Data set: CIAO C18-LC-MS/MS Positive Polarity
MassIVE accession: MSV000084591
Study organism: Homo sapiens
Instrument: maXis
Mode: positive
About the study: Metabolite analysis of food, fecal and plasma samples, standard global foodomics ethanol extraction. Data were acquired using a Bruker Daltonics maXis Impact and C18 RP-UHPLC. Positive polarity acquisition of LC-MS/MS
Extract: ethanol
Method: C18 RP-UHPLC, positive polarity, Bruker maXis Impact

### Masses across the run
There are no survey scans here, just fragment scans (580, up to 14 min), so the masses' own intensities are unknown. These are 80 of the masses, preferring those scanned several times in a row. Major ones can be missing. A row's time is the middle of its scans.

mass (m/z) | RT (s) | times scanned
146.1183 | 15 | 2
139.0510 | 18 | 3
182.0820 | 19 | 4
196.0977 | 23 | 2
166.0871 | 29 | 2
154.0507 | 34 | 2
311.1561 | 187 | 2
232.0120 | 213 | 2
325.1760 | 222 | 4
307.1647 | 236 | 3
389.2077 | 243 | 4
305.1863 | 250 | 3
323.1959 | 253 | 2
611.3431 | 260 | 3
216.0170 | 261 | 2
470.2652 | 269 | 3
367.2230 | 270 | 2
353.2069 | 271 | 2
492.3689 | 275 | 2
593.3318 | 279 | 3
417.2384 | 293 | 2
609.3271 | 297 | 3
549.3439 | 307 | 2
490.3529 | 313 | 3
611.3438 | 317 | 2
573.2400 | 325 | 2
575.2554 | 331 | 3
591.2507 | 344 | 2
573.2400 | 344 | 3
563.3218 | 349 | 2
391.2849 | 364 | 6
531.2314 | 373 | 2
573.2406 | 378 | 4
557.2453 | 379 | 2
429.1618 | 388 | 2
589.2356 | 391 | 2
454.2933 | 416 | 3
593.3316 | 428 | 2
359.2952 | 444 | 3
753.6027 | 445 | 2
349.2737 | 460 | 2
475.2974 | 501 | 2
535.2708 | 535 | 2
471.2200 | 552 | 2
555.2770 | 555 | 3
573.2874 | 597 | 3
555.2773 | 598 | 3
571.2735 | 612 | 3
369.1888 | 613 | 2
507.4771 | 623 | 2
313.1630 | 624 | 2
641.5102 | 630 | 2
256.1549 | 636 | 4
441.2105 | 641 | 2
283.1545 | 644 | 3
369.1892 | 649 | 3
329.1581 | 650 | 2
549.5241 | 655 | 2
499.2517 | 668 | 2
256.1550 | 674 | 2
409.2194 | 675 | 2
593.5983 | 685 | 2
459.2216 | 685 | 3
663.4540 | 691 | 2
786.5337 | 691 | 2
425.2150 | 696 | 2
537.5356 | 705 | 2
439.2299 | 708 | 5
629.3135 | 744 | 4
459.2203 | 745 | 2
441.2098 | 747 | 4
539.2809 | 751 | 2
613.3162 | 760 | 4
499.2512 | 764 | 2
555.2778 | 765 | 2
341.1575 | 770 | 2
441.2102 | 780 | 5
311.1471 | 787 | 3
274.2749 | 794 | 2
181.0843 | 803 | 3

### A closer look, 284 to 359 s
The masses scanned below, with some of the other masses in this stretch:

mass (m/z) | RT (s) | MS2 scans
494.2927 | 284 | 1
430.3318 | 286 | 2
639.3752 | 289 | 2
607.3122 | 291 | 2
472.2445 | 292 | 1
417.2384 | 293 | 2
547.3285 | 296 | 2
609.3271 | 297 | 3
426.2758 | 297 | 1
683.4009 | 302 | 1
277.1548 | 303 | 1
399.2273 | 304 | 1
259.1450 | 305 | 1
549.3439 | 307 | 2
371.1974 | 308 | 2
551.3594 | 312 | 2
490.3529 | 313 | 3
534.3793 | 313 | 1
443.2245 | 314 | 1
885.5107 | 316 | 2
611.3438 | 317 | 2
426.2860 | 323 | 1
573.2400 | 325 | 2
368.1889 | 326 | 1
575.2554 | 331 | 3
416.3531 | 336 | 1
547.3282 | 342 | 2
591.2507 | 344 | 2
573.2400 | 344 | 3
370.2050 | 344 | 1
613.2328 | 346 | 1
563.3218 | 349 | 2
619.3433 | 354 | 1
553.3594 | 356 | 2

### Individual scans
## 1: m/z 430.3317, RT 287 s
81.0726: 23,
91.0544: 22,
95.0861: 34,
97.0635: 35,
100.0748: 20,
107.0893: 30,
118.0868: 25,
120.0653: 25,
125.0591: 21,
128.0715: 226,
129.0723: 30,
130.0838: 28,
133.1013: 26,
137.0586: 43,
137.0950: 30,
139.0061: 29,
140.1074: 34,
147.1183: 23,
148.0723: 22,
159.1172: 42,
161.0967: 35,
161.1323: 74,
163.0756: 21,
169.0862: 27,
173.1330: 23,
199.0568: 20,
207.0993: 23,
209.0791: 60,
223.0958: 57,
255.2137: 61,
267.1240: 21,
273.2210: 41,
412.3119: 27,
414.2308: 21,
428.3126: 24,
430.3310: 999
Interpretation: Ion formula C27H44NO3+; adduct and structure open. Confidence 0.93.
Assigned peaks:
- m/z 91.0544 C7H7+
- m/z 95.0861 C7H11+
- m/z 118.0868 C5H12NO2+
- m/z 120.0653 C4H10NO3+
- m/z 128.0715 C6H10NO2+
- m/z 133.1013 C10H13+
- m/z 140.1074 C8H14NO+
- m/z 147.1183 C11H15+
- m/z 159.1172 C12H15+
- m/z 161.0967 C11H13O+
- m/z 161.1323 C12H17+
- m/z 163.0756 C10H11O2+
- m/z 169.0862 C9H13O3+
- m/z 173.1330 C13H17+
- m/z 255.2137 C19H27+
- m/z 273.2210 C19H29O+
- m/z 430.3310 C27H44NO3+ (precursor)

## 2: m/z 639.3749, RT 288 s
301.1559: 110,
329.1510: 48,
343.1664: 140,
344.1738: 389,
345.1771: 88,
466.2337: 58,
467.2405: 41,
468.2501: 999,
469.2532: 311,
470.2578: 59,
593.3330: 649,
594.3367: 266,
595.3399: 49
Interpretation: Ion C35H51N4O7+, likely [M+H]+ of C35H50N4O7; structure open. Confidence 0.93.
Assigned peaks:
- m/z 301.1559 C17H21N2O3+
- m/z 329.1510 C18H21N2O4+
- m/z 343.1664 C19H23N2O4+
- m/z 344.1738 C16H26NO7+
- m/z 466.2337 C26H32N3O5+
- m/z 468.2501 C26H34N3O5+
- m/z 593.3330 C33H45N4O6+ (C2H6O lost)

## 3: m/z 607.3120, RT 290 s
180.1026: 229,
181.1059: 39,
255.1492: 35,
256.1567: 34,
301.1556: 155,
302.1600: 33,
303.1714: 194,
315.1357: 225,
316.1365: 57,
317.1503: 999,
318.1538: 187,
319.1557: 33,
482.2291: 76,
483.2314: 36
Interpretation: Ion C33H43N4O7+, likely [M+H]+ of C33H42N4O7; structure open. Confidence 0.97. Class: Tetrapyrroles and derivatives.
Assigned peaks:
- m/z 180.1026 C10H14NO2+
- m/z 301.1556 C17H21N2O3+
- m/z 303.1714 C17H23N2O3+
- m/z 315.1357 C17H19N2O4+
- m/z 317.1503 C17H21N2O4+
- m/z 482.2291 C26H32N3O6+
Chance of each structure for C33H42N4O7 [M+H]+:
- C=CC1=C(C)C(Cc2[nH]c(Cc3[nH]c(C=C4NC(=O)C(C)C4CC)c(C)c3CCC(=O)O)c(CC(O)C(=O)O)c2C)NC1=O (0.08)
- C=CC1=C(C)C(Cc2[nH]c(Cc3[nH]c(C=C4NC(=O)C(C)C4CCO)c(C)c3CCC(=O)O)c(CCC(=O)O)c2C)NC1=O (0.04)
- C=CC1=C(C)C(Cc2[nH]c(Cc3[nH]c(C=C4NC(=O)C(C)C4C(C)O)c(C)c3CCC(=O)O)c(CCC(=O)O)c2C)NC1=O (0.04)
- CC=C1C(=O)NC(Cc2[nH]c(Cc3[nH]c(C=C4NC(=O)C(C)C4CC)c(C)c3CCC(=O)O)c(CCC(=O)O)c2C)C1=CO (0.03)
- other (0.81)

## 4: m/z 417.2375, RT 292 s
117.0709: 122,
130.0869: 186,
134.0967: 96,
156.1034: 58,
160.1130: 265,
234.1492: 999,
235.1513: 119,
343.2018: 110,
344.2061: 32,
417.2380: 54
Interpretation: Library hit: ramipril; C23H32N2O5; [M+H]+; CCOC(=O)C(CCc1ccccc1)NC(C)C(=O)N1C(C(=O)O)CC2CCCC21. The isomer Zabicipril (CCOC(=O)C(CCc1ccccc1)NC(C)C(=O)N1C2CCC(CC2)C1C(=O)O) fits about as well.
Assigned peaks:
- m/z 117.0709 C9H9+
- m/z 130.0869 C6H12NO2+
- m/z 134.0967 C9H12N+
- m/z 156.1034 C8H14NO2+
- m/z 160.1130 C11H14N+
- m/z 234.1492 C14H20NO2+
- m/z 343.2018 C20H27N2O3+ (C3H6O2 lost)
- m/z 417.2380 C23H33N2O5+ (precursor)

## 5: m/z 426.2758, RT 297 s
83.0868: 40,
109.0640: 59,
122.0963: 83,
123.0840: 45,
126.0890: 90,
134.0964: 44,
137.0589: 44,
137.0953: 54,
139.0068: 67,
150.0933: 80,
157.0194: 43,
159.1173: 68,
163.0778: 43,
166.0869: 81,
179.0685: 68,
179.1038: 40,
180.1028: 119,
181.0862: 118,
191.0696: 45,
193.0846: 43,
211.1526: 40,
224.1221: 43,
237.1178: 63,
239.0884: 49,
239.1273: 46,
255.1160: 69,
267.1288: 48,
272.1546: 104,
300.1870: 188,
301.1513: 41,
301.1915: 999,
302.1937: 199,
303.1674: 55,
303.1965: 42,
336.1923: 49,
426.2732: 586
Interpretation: By mass alone: 159.1173 C12H15+, 150.0933 C9H12NO+. Formula candidates: C25H36N3O3+, score 0.22. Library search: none.

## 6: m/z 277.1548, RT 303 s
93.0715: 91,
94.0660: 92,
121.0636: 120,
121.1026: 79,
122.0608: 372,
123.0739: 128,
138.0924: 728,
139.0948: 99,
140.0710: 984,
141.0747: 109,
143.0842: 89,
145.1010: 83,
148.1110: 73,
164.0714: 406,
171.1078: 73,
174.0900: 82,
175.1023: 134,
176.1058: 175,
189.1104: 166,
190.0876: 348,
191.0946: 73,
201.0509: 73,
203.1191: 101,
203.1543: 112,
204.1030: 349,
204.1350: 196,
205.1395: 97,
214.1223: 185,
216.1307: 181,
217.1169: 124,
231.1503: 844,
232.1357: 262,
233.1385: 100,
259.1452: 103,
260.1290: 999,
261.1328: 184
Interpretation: Best ion formula, uncertain: C15H21N2O3+. Confidence 0.80.
Assigned peaks:
- m/z 93.0715 C7H9+
- m/z 94.0660 C6H8N+
- m/z 121.1026 C9H13+
- m/z 122.0608 C7H8NO+
- m/z 138.0924 C8H12NO+
- m/z 140.0710 C7H10NO2+
- m/z 145.1010 C11H13+
- m/z 164.0714 C9H10NO2+
- m/z 190.0876 C11H12NO2+ (C4H9NO lost)
- m/z 203.1191 C12H15N2O+ (C3H6O2 lost)
- m/z 203.1543 C13H19N2+ (C2H2O3 lost)
- m/z 204.1030 C12H14NO2+ (C3H7NO lost)
- m/z 214.1223 C14H16NO+ (CH5NO2 lost)
- m/z 231.1503 C14H19N2O+ (CH2O2 lost)
- m/z 232.1357 C14H18NO2+ (CH3NO lost)
- m/z 259.1452 C15H19N2O2+ (H2O lost)
- m/z 260.1290 C15H18NO3+ (NH3 lost)

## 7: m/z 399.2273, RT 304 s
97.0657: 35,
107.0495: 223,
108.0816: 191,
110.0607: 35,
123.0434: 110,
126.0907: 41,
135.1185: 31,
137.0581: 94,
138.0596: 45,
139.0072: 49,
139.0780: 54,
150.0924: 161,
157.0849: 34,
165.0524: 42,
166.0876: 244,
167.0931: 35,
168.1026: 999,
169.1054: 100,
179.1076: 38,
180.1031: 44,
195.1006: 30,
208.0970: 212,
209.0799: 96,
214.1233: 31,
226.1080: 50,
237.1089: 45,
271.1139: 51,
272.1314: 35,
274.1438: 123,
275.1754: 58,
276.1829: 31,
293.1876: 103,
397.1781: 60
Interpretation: Ion C23H31N2O4+, likely [M+H]+ of C23H30N2O4; structure open. Confidence 0.77.
Assigned peaks:
- m/z 107.0495 C7H7O+
- m/z 108.0816 C7H10N+
- m/z 150.0924 C9H12NO+
- m/z 166.0876 C9H12NO2+
- m/z 168.1026 C9H14NO2+
- m/z 180.1031 C10H14NO2+
- m/z 208.0970 C11H14NO3+
- m/z 226.1080 C11H16NO4+
- m/z 271.1139 C20H15O+
- m/z 274.1438 C16H20NO3+
- m/z 275.1754 C16H23N2O2+
- m/z 293.1876 C16H25N2O3+

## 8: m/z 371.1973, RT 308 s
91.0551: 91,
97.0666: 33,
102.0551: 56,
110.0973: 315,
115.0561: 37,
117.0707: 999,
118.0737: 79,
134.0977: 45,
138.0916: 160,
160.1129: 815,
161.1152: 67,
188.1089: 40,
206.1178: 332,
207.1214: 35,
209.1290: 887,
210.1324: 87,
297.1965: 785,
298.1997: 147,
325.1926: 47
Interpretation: Ion formula C21H27N2O4+; adduct and structure open. Confidence 1.00.
Assigned peaks:
- m/z 91.0551 C7H7+
- m/z 102.0551 C4H8NO2+
- m/z 110.0973 C7H12N+
- m/z 117.0707 C9H9+
- m/z 134.0977 C9H12N+
- m/z 138.0916 C8H12NO+
- m/z 160.1129 C11H14N+
- m/z 206.1178 C12H16NO2+
- m/z 209.1290 C11H17N2O2+
- m/z 297.1965 C19H25N2O+ (C2H2O3 lost)
- m/z 325.1926 C20H25N2O2+ (CH2O2 lost)

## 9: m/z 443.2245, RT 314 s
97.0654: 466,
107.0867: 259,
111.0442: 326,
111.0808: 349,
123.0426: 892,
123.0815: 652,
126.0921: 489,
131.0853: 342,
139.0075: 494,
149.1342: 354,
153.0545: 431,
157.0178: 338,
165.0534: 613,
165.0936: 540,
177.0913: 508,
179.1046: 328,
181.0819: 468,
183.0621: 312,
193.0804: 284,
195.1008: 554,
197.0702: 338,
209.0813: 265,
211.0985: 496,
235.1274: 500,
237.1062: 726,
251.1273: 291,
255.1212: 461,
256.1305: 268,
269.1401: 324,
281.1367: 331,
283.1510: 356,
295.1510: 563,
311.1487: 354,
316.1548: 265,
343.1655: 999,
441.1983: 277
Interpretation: Best ion formula, uncertain: C20H36NaO9+. A better scan would help confirm this. Confidence 0.71.
Assigned peaks:
- m/z 97.0654 C6H9O+
- m/z 107.0867 C8H11+
- m/z 111.0442 C6H7O2+
- m/z 111.0808 C7H11O+
- m/z 131.0853 C10H11+
- m/z 149.1342 C11H17+
- m/z 153.0545 C8H9O3+
- m/z 165.0534 C7H10NaO3+
- m/z 177.0913 C11H13O2+
- m/z 179.1046 C9H16NaO2+
- m/z 211.0985 C11H15O4+
- m/z 251.1273 C12H20NaO4+
- m/z 269.1401 C14H21O5+
- m/z 281.1367 C13H22NaO5+
- m/z 311.1487 C14H24NaO6+
- m/z 316.1548 C15H24O7+•

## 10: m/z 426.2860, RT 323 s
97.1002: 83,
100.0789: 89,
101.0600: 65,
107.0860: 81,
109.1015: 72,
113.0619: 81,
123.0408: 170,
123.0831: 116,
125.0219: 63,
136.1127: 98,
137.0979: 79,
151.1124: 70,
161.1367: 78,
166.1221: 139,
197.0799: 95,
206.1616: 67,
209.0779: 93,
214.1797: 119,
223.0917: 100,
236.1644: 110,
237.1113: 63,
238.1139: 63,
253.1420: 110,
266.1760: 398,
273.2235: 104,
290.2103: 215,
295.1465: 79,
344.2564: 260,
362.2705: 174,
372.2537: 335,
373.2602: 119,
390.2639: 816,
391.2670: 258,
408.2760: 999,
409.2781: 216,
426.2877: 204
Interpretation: Ion C23H40NO6+, likely [M+H]+ of C23H39NO6; structure open. Confidence 0.83.
Assigned peaks:
- m/z 101.0600 C5H9O2+
- m/z 107.0860 C8H11+
- m/z 109.1015 C8H13+
- m/z 136.1127 C9H14N+
- m/z 137.0979 C9H13O+
- m/z 151.1124 C10H15O+
- m/z 236.1644 C14H22NO2+
- m/z 266.1760 C15H24NO3+
- m/z 273.2235 C19H29O+
- m/z 362.2705 C22H36NO3+ (CH2O2 + H2O lost)
- m/z 372.2537 C23H34NO3+ (3 H2O lost)
- m/z 373.2602 C20H37O6+ (C3H3N lost)
- m/z 390.2639 C23H36NO4+ (2 H2O lost)
- m/z 408.2760 C23H38NO5+ (H2O lost)
- m/z 426.2877 C23H40NO6+ (precursor)

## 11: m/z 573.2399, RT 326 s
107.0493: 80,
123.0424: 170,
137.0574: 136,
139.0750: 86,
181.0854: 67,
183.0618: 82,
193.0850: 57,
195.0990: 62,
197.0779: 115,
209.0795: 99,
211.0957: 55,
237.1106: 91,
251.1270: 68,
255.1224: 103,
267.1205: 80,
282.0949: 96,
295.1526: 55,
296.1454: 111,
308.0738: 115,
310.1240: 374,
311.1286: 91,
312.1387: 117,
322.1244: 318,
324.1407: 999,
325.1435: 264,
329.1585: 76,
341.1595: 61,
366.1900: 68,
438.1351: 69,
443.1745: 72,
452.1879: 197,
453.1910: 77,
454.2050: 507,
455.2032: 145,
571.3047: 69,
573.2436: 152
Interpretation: Ion C33H34FN2O6+, likely [M+H]+ of C33H33FN2O6; structure open. Confidence 0.83.
Assigned peaks:
- m/z 107.0493 C7H7O+
- m/z 139.0750 C8H11O2+
- m/z 251.1270 C9H19N2O6+
- m/z 267.1205 C18H16FO+
- m/z 295.1526 C20H20FO+
- m/z 312.1387 C22H18NO+
- m/z 329.1585 C20H22FO3+
- m/z 573.2436 C33H34FN2O6+ (precursor)
Chance of each structure for C33H33FN2O6 [M+H]+:
- CC(C)C1(C(=O)Nc2ccccc2)C(=O)N(CCC2CC(O)CC(=O)O2)C(c2ccc(F)cc2)=C1c1ccc(O)cc1 (in silico) (0.09)
- CC(C)C1(C(=O)Nc2ccccc2)C(=O)N(CCC2CC(O)CC(=O)O2)C(c2ccc(F)cc2O)=C1c1ccccc1 (in silico) (0.04)
- other (0.87)

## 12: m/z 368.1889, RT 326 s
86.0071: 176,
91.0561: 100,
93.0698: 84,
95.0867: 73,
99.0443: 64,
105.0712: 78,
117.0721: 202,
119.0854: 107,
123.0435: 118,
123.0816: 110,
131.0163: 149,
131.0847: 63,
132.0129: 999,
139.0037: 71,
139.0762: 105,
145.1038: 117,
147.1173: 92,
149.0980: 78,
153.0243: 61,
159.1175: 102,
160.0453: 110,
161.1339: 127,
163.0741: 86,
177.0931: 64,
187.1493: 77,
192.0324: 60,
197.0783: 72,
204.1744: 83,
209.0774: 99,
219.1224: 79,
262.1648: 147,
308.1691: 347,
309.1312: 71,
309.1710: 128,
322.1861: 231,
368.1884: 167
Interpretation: Ion C19H30NO4S+, likely [M+H]+ of C19H29NO4S; structure open. Confidence 0.86.
Assigned peaks:
- m/z 86.0071 C3H4NS+
- m/z 93.0698 C7H9+
- m/z 95.0867 C7H11+
- m/z 99.0443 C5H7O2+
- m/z 105.0712 C8H9+
- m/z 119.0854 C9H11+
- m/z 131.0163 C5H7O2S+
- m/z 132.0129 C4H6NO2S+
- m/z 139.0762 C8H11O2+
- m/z 147.1173 C11H15+
- m/z 149.0980 C10H13O+
- m/z 159.1175 C12H15+
- m/z 161.1339 C12H17+
- m/z 177.0931 C11H13O2+
- m/z 187.1493 C14H19+
- m/z 192.0324 C6H10NO4S+
- m/z 204.1744 C14H22N+
- m/z 219.1224 C14H19S+
- m/z 262.1648 C16H24NS+
- m/z 308.1691 C17H26NO2S+ (C2H4O2 lost)
- m/z 322.1861 C18H28NO2S+ (CH2O2 lost)
- m/z 368.1884 C19H30NO4S+ (precursor)

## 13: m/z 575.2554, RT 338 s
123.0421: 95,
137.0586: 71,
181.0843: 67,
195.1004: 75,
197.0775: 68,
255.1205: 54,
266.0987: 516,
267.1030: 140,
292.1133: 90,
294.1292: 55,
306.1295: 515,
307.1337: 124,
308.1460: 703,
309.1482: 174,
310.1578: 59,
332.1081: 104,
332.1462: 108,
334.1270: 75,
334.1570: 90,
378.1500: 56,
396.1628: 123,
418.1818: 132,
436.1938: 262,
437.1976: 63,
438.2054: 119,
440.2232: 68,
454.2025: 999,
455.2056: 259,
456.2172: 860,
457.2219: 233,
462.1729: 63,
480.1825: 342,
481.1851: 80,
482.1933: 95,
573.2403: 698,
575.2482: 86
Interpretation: Likely para-Hydroxyatorvastatin, CC(C)c1c(C(=O)Nc2ccc(O)cc2)c(-c2ccccc2)c(-c2ccc(F)cc2)n1CCC(O)CC(O)CC(=O)O or a close isomer (C33H35FN2O6, [M+H]+). Confidence 0.87.
Assigned peaks:
- m/z 332.1081 C21H15FNO2+
- m/z 418.1818 C26H25FNO3+
- m/z 438.2054 C26H30O6+•

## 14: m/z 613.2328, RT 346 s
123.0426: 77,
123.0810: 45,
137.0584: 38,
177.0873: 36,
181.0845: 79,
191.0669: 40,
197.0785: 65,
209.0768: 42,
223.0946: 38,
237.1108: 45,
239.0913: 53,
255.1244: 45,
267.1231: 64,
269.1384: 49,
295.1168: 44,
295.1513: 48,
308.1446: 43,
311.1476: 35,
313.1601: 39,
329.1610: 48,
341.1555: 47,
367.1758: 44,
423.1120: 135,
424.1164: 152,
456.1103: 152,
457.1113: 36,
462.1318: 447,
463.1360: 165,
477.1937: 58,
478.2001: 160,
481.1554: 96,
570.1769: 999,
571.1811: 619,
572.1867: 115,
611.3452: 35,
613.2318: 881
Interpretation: Ion C33H35FN2NaO7+, likely [M+Na]+ of C33H35FN2O7; structure open. This ion alone may not settle the call. Confidence 0.84.
Assigned peaks:
- m/z 181.0845 C8H14NaO3+
- m/z 191.0669 C6H11N2O5+
- m/z 423.1120 C24H17FN2NaO3+
- m/z 570.1769 C30H28FN2NaO7+•
- m/z 613.2318 C33H35FN2NaO7+ (precursor)

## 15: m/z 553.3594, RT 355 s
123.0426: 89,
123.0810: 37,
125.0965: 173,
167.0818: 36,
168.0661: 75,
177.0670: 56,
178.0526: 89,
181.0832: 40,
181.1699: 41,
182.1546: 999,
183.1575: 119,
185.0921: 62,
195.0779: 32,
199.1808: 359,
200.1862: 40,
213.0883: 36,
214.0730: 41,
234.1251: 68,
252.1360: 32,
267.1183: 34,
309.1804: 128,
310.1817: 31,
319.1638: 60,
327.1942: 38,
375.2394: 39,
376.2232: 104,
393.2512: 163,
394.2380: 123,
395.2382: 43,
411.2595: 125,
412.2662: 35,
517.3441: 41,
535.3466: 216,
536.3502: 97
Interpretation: Formula candidates: C28H49N4O7+, score 0.17. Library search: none.

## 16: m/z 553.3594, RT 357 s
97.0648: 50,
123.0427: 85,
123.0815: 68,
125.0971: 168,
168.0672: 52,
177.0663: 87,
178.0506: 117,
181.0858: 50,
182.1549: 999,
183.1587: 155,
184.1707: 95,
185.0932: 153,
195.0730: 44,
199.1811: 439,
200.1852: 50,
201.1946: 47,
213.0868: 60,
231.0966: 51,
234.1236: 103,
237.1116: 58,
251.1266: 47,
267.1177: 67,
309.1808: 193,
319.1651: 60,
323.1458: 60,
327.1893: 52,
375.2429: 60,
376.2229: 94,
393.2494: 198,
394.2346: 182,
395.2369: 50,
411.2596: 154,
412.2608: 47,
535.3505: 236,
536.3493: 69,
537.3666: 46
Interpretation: Losses from the precursor: H2O to 535.3505. By mass alone: 168.0672 C8H10NO3+. Formula candidates: C28H49N4O7+, score 0.20; C26H50N4NaO7+, score 0.10. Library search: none.

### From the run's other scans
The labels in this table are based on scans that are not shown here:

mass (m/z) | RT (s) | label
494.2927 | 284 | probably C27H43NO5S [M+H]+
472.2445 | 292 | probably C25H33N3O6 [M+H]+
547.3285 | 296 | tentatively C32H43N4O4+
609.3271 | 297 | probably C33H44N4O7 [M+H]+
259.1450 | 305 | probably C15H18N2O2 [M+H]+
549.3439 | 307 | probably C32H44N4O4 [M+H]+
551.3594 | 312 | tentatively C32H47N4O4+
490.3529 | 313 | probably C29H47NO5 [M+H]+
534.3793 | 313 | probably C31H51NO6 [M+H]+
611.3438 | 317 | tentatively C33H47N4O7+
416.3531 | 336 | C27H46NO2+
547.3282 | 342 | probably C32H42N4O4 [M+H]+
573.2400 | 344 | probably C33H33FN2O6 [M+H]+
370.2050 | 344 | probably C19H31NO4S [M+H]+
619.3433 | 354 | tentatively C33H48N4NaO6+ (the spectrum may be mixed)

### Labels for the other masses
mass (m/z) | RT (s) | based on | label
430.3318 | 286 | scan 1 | C27H44NO3+
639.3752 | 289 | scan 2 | probably C35H50N4O7 [M+H]+
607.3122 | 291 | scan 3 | probably C33H42N4O7 [M+H]+
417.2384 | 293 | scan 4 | putatively ramipril or an isomer, C23H32N2O5 [M+H]+
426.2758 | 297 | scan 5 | not assigned
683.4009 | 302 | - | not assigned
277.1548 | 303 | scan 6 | tentatively C15H21N2O3+
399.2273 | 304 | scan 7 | probably C23H30N2O4 [M+H]+
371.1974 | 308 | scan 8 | C21H27N2O4+
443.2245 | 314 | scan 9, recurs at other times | tentatively C20H36NaO9+ (perhaps background, or a peak's tail)
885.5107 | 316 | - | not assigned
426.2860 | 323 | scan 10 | probably C23H39NO6 [M+H]+
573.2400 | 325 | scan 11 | probably C33H33FN2O6 [M+H]+
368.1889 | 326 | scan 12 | probably C19H29NO4S [M+H]+
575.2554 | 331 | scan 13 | likely para-Hydroxyatorvastatin or an isomer, C33H35FN2O6 [M+H]+
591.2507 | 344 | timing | probably [M+H]+ of the molecule that gives 613.2328 (C33H35FN2O7)
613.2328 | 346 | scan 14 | probably C33H35FN2O7 [M+Na]+
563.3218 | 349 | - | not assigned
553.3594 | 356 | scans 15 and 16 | not assigned

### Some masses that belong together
- At 346 s, 2 masses probably come from one molecule, C33H35FN2O7: 613.2328 [M+Na]+ and 591.2507 [M+H]+.